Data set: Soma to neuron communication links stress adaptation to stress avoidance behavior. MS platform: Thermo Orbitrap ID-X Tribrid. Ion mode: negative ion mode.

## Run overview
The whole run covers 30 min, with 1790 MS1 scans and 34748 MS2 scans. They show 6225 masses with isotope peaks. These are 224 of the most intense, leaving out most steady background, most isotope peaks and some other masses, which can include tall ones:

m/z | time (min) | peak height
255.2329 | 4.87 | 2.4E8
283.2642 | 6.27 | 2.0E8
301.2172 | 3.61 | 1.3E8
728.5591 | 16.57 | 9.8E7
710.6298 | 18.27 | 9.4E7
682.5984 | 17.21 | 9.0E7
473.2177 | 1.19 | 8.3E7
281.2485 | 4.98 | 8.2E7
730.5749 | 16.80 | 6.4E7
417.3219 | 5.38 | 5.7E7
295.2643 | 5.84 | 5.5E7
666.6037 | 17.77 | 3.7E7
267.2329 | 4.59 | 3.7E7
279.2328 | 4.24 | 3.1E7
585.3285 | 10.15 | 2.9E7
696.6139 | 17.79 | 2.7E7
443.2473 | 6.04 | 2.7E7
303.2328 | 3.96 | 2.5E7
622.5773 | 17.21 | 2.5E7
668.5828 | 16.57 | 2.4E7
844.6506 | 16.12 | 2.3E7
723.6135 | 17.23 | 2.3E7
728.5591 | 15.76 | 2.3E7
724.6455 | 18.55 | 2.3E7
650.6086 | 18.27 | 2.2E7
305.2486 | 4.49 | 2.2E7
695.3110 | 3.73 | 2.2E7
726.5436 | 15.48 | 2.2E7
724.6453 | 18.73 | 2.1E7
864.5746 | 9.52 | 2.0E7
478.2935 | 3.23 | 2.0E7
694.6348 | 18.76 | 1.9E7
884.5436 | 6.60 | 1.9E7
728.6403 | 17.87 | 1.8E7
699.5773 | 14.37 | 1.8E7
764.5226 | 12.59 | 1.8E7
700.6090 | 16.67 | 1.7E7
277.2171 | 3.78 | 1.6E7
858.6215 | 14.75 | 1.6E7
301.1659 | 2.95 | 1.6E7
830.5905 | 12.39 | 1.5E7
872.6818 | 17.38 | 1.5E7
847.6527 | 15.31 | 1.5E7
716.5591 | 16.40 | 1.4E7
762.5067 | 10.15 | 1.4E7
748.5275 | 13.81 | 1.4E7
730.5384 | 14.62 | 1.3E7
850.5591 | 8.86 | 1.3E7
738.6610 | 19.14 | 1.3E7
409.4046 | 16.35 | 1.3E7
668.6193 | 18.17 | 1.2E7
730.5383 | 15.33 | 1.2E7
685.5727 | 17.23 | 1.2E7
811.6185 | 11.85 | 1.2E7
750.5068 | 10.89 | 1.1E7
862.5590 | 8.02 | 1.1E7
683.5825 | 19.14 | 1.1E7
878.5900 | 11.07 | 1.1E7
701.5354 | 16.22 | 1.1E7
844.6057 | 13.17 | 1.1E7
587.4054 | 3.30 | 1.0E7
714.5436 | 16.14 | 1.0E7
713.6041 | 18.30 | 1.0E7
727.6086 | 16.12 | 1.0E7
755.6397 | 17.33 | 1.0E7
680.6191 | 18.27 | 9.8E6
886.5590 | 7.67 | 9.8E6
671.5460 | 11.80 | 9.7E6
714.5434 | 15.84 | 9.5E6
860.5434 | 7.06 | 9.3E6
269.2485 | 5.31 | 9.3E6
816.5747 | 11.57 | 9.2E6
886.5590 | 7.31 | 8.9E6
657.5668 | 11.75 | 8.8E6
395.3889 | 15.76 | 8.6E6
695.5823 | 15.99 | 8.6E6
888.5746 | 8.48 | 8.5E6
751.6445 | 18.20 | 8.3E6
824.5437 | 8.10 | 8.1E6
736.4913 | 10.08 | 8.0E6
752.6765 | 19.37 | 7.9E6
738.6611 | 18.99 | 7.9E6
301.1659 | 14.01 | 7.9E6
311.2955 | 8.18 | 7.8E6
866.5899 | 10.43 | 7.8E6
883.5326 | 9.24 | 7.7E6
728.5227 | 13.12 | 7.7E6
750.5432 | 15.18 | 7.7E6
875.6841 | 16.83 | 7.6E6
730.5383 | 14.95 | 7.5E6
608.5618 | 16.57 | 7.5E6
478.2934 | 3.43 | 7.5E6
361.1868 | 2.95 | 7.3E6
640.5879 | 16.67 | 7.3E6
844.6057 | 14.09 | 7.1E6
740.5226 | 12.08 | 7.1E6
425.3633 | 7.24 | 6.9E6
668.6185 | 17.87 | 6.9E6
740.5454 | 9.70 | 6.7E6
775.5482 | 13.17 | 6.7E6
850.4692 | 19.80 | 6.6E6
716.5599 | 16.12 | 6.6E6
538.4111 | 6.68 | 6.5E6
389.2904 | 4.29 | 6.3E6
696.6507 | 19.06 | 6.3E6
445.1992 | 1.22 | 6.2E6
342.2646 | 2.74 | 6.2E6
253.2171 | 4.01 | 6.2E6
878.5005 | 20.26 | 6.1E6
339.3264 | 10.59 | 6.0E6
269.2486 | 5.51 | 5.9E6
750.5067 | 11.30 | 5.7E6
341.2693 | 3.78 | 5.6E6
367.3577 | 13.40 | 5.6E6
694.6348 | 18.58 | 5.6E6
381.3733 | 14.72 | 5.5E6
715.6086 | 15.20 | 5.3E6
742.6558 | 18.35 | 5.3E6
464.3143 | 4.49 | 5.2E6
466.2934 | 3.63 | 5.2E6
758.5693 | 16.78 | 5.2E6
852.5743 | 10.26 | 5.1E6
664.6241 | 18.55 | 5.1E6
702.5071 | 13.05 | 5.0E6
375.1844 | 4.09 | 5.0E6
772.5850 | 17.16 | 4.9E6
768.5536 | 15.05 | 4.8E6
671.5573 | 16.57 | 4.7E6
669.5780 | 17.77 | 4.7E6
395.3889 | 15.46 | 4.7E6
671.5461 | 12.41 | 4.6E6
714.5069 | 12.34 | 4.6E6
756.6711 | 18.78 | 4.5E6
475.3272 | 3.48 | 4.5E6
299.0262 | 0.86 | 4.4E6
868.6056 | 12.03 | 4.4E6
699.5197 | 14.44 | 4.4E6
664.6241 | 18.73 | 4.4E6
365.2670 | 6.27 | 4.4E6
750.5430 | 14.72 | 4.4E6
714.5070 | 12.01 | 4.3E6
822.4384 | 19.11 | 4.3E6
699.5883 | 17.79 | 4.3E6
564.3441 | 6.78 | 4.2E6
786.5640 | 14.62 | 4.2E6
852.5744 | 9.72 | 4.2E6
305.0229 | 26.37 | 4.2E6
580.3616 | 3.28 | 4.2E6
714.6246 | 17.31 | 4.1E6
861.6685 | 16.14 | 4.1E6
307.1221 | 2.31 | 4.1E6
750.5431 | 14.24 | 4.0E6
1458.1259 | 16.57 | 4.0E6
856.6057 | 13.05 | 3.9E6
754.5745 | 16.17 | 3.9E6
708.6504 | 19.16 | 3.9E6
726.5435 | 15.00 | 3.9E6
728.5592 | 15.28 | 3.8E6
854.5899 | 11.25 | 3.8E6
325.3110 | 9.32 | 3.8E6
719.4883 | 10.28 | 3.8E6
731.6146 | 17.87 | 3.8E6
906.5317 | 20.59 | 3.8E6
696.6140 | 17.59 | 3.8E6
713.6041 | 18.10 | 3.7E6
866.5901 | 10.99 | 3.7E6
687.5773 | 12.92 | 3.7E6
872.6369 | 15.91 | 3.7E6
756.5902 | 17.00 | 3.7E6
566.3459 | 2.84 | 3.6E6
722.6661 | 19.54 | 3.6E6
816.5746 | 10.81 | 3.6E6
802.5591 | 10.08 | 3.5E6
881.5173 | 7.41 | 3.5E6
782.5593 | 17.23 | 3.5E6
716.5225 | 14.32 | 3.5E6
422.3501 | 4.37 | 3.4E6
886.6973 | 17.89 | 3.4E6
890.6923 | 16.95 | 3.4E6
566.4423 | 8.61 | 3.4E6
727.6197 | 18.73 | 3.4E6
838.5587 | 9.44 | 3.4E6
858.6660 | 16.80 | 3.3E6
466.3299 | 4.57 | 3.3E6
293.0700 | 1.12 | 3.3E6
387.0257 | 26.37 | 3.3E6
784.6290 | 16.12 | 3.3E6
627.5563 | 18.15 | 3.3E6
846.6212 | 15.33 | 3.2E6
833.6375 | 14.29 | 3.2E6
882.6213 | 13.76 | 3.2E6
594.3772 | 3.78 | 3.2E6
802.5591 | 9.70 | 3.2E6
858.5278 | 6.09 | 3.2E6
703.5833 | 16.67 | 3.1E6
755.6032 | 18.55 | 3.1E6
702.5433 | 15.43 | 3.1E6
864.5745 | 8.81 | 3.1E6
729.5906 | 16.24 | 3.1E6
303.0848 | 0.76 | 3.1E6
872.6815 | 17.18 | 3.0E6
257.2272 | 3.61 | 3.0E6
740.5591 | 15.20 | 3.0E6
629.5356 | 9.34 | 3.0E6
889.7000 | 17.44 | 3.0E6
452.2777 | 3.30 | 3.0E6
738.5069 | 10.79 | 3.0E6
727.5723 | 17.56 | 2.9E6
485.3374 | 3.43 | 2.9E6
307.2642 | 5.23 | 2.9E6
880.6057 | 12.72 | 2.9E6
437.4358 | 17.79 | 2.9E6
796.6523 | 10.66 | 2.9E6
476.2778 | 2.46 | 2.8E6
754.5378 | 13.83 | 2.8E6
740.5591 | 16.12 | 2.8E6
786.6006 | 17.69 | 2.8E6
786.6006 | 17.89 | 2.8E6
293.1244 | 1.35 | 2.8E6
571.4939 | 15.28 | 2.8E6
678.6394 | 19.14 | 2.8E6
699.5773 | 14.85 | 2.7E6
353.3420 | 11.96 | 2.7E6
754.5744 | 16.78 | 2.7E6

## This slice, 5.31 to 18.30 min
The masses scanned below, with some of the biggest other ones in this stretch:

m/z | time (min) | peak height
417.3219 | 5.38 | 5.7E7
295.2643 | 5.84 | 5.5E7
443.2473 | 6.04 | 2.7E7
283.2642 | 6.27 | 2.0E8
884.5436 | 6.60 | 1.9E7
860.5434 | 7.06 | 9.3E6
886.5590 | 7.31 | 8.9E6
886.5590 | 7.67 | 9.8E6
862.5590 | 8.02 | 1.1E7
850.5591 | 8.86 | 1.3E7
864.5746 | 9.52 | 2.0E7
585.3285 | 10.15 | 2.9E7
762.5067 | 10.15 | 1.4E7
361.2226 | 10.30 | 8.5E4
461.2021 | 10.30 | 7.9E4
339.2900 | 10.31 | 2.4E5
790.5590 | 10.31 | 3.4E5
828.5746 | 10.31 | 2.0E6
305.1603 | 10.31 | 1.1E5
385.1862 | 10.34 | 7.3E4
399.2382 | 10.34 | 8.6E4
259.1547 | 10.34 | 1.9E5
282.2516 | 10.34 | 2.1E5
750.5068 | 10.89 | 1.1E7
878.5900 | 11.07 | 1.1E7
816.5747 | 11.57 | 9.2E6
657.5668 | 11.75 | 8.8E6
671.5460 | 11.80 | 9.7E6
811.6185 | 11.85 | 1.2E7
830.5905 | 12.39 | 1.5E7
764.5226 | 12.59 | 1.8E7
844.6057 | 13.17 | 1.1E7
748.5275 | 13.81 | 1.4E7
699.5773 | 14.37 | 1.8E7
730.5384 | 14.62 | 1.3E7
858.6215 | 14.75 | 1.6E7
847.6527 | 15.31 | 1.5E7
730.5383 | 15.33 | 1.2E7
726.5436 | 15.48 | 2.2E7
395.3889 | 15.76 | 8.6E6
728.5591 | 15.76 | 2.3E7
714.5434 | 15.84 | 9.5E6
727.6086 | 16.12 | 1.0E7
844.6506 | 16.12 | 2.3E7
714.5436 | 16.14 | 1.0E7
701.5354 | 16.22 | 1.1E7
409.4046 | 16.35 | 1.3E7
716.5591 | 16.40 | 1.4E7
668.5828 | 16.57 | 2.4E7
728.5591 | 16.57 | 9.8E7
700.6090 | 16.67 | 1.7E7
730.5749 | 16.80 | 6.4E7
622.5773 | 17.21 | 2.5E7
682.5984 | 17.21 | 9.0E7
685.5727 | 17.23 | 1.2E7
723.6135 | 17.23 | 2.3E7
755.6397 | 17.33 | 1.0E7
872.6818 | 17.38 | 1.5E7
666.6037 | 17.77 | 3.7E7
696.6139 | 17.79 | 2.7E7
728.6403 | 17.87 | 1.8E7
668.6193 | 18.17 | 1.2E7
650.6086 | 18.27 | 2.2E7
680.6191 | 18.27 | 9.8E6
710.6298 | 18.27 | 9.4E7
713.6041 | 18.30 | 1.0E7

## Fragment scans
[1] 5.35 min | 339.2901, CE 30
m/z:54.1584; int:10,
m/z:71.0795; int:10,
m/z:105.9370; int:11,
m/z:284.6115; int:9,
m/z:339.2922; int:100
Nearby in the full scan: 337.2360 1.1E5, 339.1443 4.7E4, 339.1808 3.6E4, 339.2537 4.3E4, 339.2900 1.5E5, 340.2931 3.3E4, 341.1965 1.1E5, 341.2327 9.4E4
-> Ion formula probably C21H39O3-. A better scan would help confirm this.

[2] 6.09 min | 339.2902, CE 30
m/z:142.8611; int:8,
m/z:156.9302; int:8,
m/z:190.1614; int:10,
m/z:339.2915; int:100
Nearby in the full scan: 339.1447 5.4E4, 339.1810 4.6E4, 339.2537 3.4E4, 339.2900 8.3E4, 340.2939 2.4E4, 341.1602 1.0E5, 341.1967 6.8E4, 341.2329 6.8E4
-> Ion formula probably C21H39O3-. A better scan would help confirm this. The spectrum may be mixed.

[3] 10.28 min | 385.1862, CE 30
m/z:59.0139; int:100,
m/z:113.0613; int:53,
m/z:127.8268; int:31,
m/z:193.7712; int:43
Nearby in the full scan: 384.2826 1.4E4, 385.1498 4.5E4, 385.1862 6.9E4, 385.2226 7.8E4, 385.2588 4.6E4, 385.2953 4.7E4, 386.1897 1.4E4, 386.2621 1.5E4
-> The ion is C19H29O8-.
Peaks: 113.0613: C6H9O2-; 59.0139: C2H3O2-

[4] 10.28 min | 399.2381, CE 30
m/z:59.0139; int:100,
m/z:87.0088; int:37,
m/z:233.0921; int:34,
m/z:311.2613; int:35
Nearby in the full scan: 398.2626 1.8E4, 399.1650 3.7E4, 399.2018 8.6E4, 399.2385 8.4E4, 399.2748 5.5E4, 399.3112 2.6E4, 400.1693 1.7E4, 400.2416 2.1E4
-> The ion is C21H35O7-.
Peaks: 87.0088: C3H3O3-; 59.0139: C2H3O2-

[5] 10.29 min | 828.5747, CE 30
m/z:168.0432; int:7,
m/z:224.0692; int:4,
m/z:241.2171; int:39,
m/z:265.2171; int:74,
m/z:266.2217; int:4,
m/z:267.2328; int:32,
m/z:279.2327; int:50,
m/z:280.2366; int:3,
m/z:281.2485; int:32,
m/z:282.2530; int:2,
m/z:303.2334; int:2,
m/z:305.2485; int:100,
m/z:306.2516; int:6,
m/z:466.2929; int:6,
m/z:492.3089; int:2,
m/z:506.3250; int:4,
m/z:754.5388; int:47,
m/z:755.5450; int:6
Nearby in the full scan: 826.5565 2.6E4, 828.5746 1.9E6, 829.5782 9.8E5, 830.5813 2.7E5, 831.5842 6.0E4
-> [M+CH3COO]- of PC 35:3, C43H80NO8P (rule-based lipid annotation). Only the total of carbons and double bonds is known.
Peaks: 754.5388: C42H77NO8P- (C3H6O2 lost); 466.2929: C22H45NO7P-; 305.2485: C20H33O2-; 281.2485: C18H33O2-; 279.2327: C18H31O2-; 267.2328: C17H31O2-; 265.2171: C17H29O2-; 241.2171: C15H29O2-; 168.0432: C4H11NO4P-

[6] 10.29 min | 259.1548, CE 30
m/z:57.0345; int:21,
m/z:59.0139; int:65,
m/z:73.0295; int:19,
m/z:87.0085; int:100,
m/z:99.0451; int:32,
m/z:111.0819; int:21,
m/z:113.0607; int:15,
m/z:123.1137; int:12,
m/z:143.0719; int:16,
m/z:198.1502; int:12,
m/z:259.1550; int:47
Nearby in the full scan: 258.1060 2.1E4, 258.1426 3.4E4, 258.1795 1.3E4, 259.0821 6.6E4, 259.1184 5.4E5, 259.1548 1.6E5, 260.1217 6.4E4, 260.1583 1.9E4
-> The ion is C13H23O5-.
Peaks: 259.1550: precursor; 143.0719: C7H11O3-; 113.0607: C6H9O2-; 111.0819: C7H11O-; 99.0451: C5H7O2-; 87.0085: C3H3O3-; 73.0295: C3H5O2-; 59.0139: C2H3O2-; 57.0345: C3H5O-

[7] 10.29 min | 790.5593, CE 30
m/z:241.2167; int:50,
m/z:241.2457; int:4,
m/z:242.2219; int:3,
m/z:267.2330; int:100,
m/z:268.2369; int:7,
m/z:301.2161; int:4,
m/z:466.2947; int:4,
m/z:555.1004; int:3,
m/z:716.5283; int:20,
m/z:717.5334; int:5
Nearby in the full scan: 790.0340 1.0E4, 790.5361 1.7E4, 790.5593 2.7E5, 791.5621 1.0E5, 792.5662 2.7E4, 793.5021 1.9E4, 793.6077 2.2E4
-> Likely formula C40H78NO8P ([M+CH3COO]-, ion C42H81NO10P-).
Peaks: 267.2330: C17H31O2-; 241.2167: C15H29O2-

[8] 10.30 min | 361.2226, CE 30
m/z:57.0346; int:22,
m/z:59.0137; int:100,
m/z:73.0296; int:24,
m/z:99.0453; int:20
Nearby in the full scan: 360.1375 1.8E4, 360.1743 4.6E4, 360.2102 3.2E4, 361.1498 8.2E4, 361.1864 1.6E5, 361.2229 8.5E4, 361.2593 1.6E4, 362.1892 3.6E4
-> The ion is C18H33O7-.
Peaks: 99.0453: C5H7O2-; 73.0296: C3H5O2-; 59.0137: C2H3O2-; 57.0346: C3H5O-

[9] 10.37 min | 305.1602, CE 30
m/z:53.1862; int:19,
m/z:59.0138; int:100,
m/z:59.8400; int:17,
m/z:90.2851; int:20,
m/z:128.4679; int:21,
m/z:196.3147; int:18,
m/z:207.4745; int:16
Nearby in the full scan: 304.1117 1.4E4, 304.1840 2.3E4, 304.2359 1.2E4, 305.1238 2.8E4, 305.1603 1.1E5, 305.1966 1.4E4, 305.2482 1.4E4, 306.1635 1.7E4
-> The ion is C14H25O7-. A better scan would help confirm this.

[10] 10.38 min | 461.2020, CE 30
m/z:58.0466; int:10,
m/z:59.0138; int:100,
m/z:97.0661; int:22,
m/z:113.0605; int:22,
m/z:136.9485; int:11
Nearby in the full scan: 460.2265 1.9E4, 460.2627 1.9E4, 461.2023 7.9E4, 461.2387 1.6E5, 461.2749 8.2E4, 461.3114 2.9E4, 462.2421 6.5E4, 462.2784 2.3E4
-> Ion formula probably C21H33O11-. The spectrum may be mixed.
Peaks: 113.0605: C6H9O2-; 97.0661: C6H9O-; 59.0138: C2H3O2-

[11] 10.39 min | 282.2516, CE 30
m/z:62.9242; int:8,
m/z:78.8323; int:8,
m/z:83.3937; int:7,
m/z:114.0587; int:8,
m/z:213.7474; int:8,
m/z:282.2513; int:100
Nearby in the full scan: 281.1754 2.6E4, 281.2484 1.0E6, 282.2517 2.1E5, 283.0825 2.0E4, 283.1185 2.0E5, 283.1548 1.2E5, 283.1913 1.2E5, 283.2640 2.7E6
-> The ion is C18H33O2-. The selected precursor is its M+1 isotope peak.

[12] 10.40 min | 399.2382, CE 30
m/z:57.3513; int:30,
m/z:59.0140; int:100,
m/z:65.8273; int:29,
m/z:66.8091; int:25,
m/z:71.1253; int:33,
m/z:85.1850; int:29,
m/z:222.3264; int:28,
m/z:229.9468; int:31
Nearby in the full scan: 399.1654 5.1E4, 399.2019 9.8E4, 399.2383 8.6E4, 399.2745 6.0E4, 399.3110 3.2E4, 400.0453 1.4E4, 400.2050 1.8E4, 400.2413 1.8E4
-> Ion formula probably C21H35O7-. A better scan would help confirm this. Some main peaks are unassigned, so the spectrum may be mixed. The spectrum may be mixed.

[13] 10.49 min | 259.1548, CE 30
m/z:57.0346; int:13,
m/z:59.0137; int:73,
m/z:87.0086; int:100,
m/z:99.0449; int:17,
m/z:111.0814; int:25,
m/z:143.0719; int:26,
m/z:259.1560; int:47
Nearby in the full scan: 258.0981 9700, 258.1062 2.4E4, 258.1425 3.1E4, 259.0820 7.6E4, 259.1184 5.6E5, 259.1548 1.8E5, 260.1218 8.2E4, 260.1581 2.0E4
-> The ion is C13H23O5-.
Peaks: 259.1560: precursor; 143.0719: C7H11O3-; 111.0814: C7H11O-; 99.0449: C5H7O2-; 87.0086: C3H3O3-; 59.0137: C2H3O2-; 57.0346: C3H5O-

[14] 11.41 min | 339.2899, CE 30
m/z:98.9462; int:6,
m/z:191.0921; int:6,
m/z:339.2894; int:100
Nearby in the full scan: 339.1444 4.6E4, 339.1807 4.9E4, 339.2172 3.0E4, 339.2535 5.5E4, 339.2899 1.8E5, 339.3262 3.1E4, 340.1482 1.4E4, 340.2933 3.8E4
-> Ion formula probably C21H39O3-. A better scan would help confirm this. The spectrum may be mixed.

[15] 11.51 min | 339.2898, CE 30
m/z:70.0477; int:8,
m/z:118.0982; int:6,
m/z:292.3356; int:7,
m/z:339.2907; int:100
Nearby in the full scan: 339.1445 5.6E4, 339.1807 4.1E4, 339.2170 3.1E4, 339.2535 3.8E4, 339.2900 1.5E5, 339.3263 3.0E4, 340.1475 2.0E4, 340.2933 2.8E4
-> Ion formula probably C21H39O3-. A better scan would help confirm this. The spectrum may be mixed.

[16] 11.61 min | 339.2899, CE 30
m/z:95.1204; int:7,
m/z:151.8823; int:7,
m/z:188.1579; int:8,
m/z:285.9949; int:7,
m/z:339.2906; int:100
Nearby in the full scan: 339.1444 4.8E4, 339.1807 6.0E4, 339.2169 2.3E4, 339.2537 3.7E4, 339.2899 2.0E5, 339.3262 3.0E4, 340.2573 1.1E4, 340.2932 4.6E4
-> Ion formula probably C21H39O3-.

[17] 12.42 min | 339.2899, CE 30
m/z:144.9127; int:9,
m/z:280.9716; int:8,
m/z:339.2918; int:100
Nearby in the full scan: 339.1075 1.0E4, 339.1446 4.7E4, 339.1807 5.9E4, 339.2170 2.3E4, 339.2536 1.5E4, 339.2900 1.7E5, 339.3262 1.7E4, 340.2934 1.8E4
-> The ion is C21H39O3-. A better scan would help confirm this. The spectrum may be mixed.

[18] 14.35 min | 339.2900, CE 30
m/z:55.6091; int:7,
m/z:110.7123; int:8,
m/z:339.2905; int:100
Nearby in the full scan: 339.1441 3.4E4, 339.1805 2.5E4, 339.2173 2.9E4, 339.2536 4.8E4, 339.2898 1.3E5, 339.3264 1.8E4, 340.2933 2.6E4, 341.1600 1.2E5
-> Ion formula probably C21H39O3-. A better scan would help confirm this. The spectrum may be mixed.

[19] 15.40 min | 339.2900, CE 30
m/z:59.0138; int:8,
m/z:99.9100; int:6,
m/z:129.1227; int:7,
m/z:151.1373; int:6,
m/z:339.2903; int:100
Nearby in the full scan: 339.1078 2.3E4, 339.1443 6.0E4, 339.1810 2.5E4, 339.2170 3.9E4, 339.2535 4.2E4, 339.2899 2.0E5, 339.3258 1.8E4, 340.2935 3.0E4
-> Ion formula probably C21H39O3-. The spectrum may be mixed.

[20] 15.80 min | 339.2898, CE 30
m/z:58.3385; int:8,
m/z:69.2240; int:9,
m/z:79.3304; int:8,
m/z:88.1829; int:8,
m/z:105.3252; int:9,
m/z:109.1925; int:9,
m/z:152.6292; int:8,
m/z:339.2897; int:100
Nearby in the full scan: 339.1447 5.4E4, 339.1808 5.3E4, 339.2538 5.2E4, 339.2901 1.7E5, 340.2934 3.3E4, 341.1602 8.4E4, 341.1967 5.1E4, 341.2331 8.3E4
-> Ion formula probably C21H39O3-. A better scan would help confirm this.

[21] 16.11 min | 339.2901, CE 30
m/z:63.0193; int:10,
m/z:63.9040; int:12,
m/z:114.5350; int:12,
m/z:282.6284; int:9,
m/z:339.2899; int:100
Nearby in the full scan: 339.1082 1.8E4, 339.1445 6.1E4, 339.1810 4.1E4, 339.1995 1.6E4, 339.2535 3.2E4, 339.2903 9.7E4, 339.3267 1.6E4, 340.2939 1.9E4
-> Ion formula probably C21H39O3-. A better scan would help confirm this. The spectrum may be mixed.

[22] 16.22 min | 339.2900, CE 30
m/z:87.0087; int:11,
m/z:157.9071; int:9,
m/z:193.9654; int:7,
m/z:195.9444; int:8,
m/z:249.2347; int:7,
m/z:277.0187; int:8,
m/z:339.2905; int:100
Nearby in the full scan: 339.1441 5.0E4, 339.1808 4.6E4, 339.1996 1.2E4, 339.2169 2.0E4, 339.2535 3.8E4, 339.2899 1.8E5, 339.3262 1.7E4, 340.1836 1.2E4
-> Ion formula probably C21H39O3-. A better scan would help confirm this.

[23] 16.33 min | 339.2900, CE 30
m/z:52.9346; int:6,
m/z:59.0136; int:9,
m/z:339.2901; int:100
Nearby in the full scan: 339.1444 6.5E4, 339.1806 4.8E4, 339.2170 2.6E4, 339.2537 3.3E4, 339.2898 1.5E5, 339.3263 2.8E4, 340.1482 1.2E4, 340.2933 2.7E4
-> Ion formula probably C21H39O3-. A better scan would help confirm this. The spectrum may be mixed.
Peaks: 339.2901: precursor; 59.0136: C2H3O2-

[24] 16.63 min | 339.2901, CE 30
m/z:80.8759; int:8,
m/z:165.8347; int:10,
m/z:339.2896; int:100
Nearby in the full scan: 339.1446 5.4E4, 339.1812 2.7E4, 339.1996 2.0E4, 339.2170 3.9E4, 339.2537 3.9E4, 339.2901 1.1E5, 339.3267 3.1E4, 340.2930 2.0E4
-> Ion formula probably C21H39O3-. A better scan would help confirm this. The spectrum may be mixed.

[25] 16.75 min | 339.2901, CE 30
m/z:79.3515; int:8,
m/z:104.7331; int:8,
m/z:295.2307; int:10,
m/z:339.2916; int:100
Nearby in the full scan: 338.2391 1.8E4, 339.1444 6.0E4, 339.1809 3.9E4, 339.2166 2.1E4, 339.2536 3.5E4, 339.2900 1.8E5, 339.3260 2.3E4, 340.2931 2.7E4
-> Ion formula probably C21H39O3-. A better scan would help confirm this.

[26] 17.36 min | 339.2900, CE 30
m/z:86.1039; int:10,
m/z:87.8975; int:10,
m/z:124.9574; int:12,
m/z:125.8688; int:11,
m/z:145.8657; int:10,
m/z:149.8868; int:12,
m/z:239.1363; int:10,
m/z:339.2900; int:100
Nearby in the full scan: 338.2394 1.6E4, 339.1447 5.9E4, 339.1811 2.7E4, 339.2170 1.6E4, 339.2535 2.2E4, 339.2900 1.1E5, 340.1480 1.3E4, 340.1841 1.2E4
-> Ion formula probably C21H39O3-. The spectrum may be mixed.

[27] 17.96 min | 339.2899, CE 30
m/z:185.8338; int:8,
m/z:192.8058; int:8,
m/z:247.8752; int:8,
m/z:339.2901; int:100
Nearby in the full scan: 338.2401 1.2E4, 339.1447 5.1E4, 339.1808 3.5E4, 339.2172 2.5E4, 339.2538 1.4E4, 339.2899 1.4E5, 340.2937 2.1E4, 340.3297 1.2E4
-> Ion formula probably C21H39O3-.

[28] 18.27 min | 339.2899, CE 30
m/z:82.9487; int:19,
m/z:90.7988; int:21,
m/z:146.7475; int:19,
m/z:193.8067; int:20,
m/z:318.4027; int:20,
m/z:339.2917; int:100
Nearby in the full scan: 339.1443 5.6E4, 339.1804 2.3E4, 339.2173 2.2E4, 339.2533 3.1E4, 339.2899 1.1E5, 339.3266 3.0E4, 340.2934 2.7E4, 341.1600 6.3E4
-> Ion formula probably C21H39O3-. A better scan would help confirm this. The spectrum may be mixed.

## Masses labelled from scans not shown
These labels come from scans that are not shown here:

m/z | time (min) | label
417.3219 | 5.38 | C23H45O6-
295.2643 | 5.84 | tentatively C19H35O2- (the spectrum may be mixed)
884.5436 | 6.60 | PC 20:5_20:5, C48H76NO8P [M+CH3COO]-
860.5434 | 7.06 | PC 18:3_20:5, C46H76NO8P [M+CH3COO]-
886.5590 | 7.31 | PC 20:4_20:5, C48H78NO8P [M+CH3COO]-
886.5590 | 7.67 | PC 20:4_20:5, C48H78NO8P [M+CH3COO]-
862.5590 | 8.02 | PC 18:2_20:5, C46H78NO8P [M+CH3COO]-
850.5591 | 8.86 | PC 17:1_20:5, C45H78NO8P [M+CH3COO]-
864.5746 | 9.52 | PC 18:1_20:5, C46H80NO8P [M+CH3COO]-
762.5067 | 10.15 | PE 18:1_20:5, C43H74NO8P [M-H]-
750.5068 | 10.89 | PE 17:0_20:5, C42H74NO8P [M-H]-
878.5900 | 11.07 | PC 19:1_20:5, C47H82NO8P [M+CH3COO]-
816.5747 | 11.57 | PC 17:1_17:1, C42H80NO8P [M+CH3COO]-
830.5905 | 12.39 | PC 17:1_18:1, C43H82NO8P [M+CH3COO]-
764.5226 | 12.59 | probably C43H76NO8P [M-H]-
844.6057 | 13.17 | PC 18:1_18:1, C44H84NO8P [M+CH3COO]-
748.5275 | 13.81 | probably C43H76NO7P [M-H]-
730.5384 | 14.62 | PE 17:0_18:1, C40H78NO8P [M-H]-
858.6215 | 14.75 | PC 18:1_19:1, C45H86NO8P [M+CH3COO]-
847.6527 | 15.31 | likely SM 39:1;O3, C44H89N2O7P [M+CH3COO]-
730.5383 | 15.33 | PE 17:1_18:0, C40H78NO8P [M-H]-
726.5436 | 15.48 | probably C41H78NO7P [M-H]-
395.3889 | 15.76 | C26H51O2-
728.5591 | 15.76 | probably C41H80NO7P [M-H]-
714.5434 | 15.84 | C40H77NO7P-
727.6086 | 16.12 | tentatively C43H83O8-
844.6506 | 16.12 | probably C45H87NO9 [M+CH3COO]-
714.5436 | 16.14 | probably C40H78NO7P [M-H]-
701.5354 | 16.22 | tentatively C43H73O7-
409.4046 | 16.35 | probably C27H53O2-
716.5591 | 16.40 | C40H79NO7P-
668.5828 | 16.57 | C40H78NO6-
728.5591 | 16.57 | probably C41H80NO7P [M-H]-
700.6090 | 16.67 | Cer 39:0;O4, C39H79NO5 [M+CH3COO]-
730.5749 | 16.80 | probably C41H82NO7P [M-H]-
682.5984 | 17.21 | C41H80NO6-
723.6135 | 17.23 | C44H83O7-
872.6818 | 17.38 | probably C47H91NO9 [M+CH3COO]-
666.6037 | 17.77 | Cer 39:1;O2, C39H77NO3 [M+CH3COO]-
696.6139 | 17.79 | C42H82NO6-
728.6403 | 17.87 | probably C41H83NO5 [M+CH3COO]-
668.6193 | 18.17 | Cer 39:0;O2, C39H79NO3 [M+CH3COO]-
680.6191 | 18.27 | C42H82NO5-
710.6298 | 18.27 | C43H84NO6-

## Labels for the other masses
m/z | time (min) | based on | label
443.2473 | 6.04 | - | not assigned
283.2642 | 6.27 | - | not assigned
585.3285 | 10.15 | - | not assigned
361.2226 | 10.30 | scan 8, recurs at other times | C18H33O7- (perhaps background, or a peak's tail)
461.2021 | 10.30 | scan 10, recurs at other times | tentatively C21H33O11- (the spectrum may be mixed) (perhaps background, or a peak's tail)
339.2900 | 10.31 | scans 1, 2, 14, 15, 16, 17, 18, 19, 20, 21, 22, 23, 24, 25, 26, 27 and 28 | tentatively C21H39O3-
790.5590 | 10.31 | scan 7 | probably C40H78NO8P [M+CH3COO]-
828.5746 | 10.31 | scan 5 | PC 35:3, C43H80NO8P [M+CH3COO]-
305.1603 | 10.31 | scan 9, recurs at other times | probably C14H25O7- (perhaps background, or a peak's tail)
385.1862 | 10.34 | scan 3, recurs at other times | C19H29O8- (perhaps background, or a peak's tail)
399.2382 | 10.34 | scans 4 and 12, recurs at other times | C21H35O7- (perhaps background, or a peak's tail)
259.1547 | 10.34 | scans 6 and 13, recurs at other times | C13H23O5- (perhaps background, or a peak's tail)
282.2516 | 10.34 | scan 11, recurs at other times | perhaps an isotope peak of C18H33O2- (perhaps background, or a peak's tail)
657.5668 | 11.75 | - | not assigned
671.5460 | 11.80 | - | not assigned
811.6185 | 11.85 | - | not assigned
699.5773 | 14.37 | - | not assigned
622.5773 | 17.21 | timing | probably [M-H]- of the molecule that gives 682.5984 (C39H77NO4)
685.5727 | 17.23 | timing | probably [M+NO3]- of the molecule that gives 682.5984 (C39H77NO4)
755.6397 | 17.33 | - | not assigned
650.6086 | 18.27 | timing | probably [M-H]- of the molecule that gives 710.6298 (C41H81NO4)
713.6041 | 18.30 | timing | probably [M+NO3]- of the molecule that gives 710.6298 (C41H81NO4)

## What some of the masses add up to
- At 17.21 min, 3 masses probably come from one molecule, C39H77NO4: 682.5984 [M+CH3COO]-, 622.5773 [M-H]- and 685.5727 [M+NO3]-.
- At 18.27 min, 3 masses probably come from one molecule, C41H81NO4: 710.6298 [M+CH3COO]-, 650.6086 [M-H]- and 713.6041 [M+NO3]-.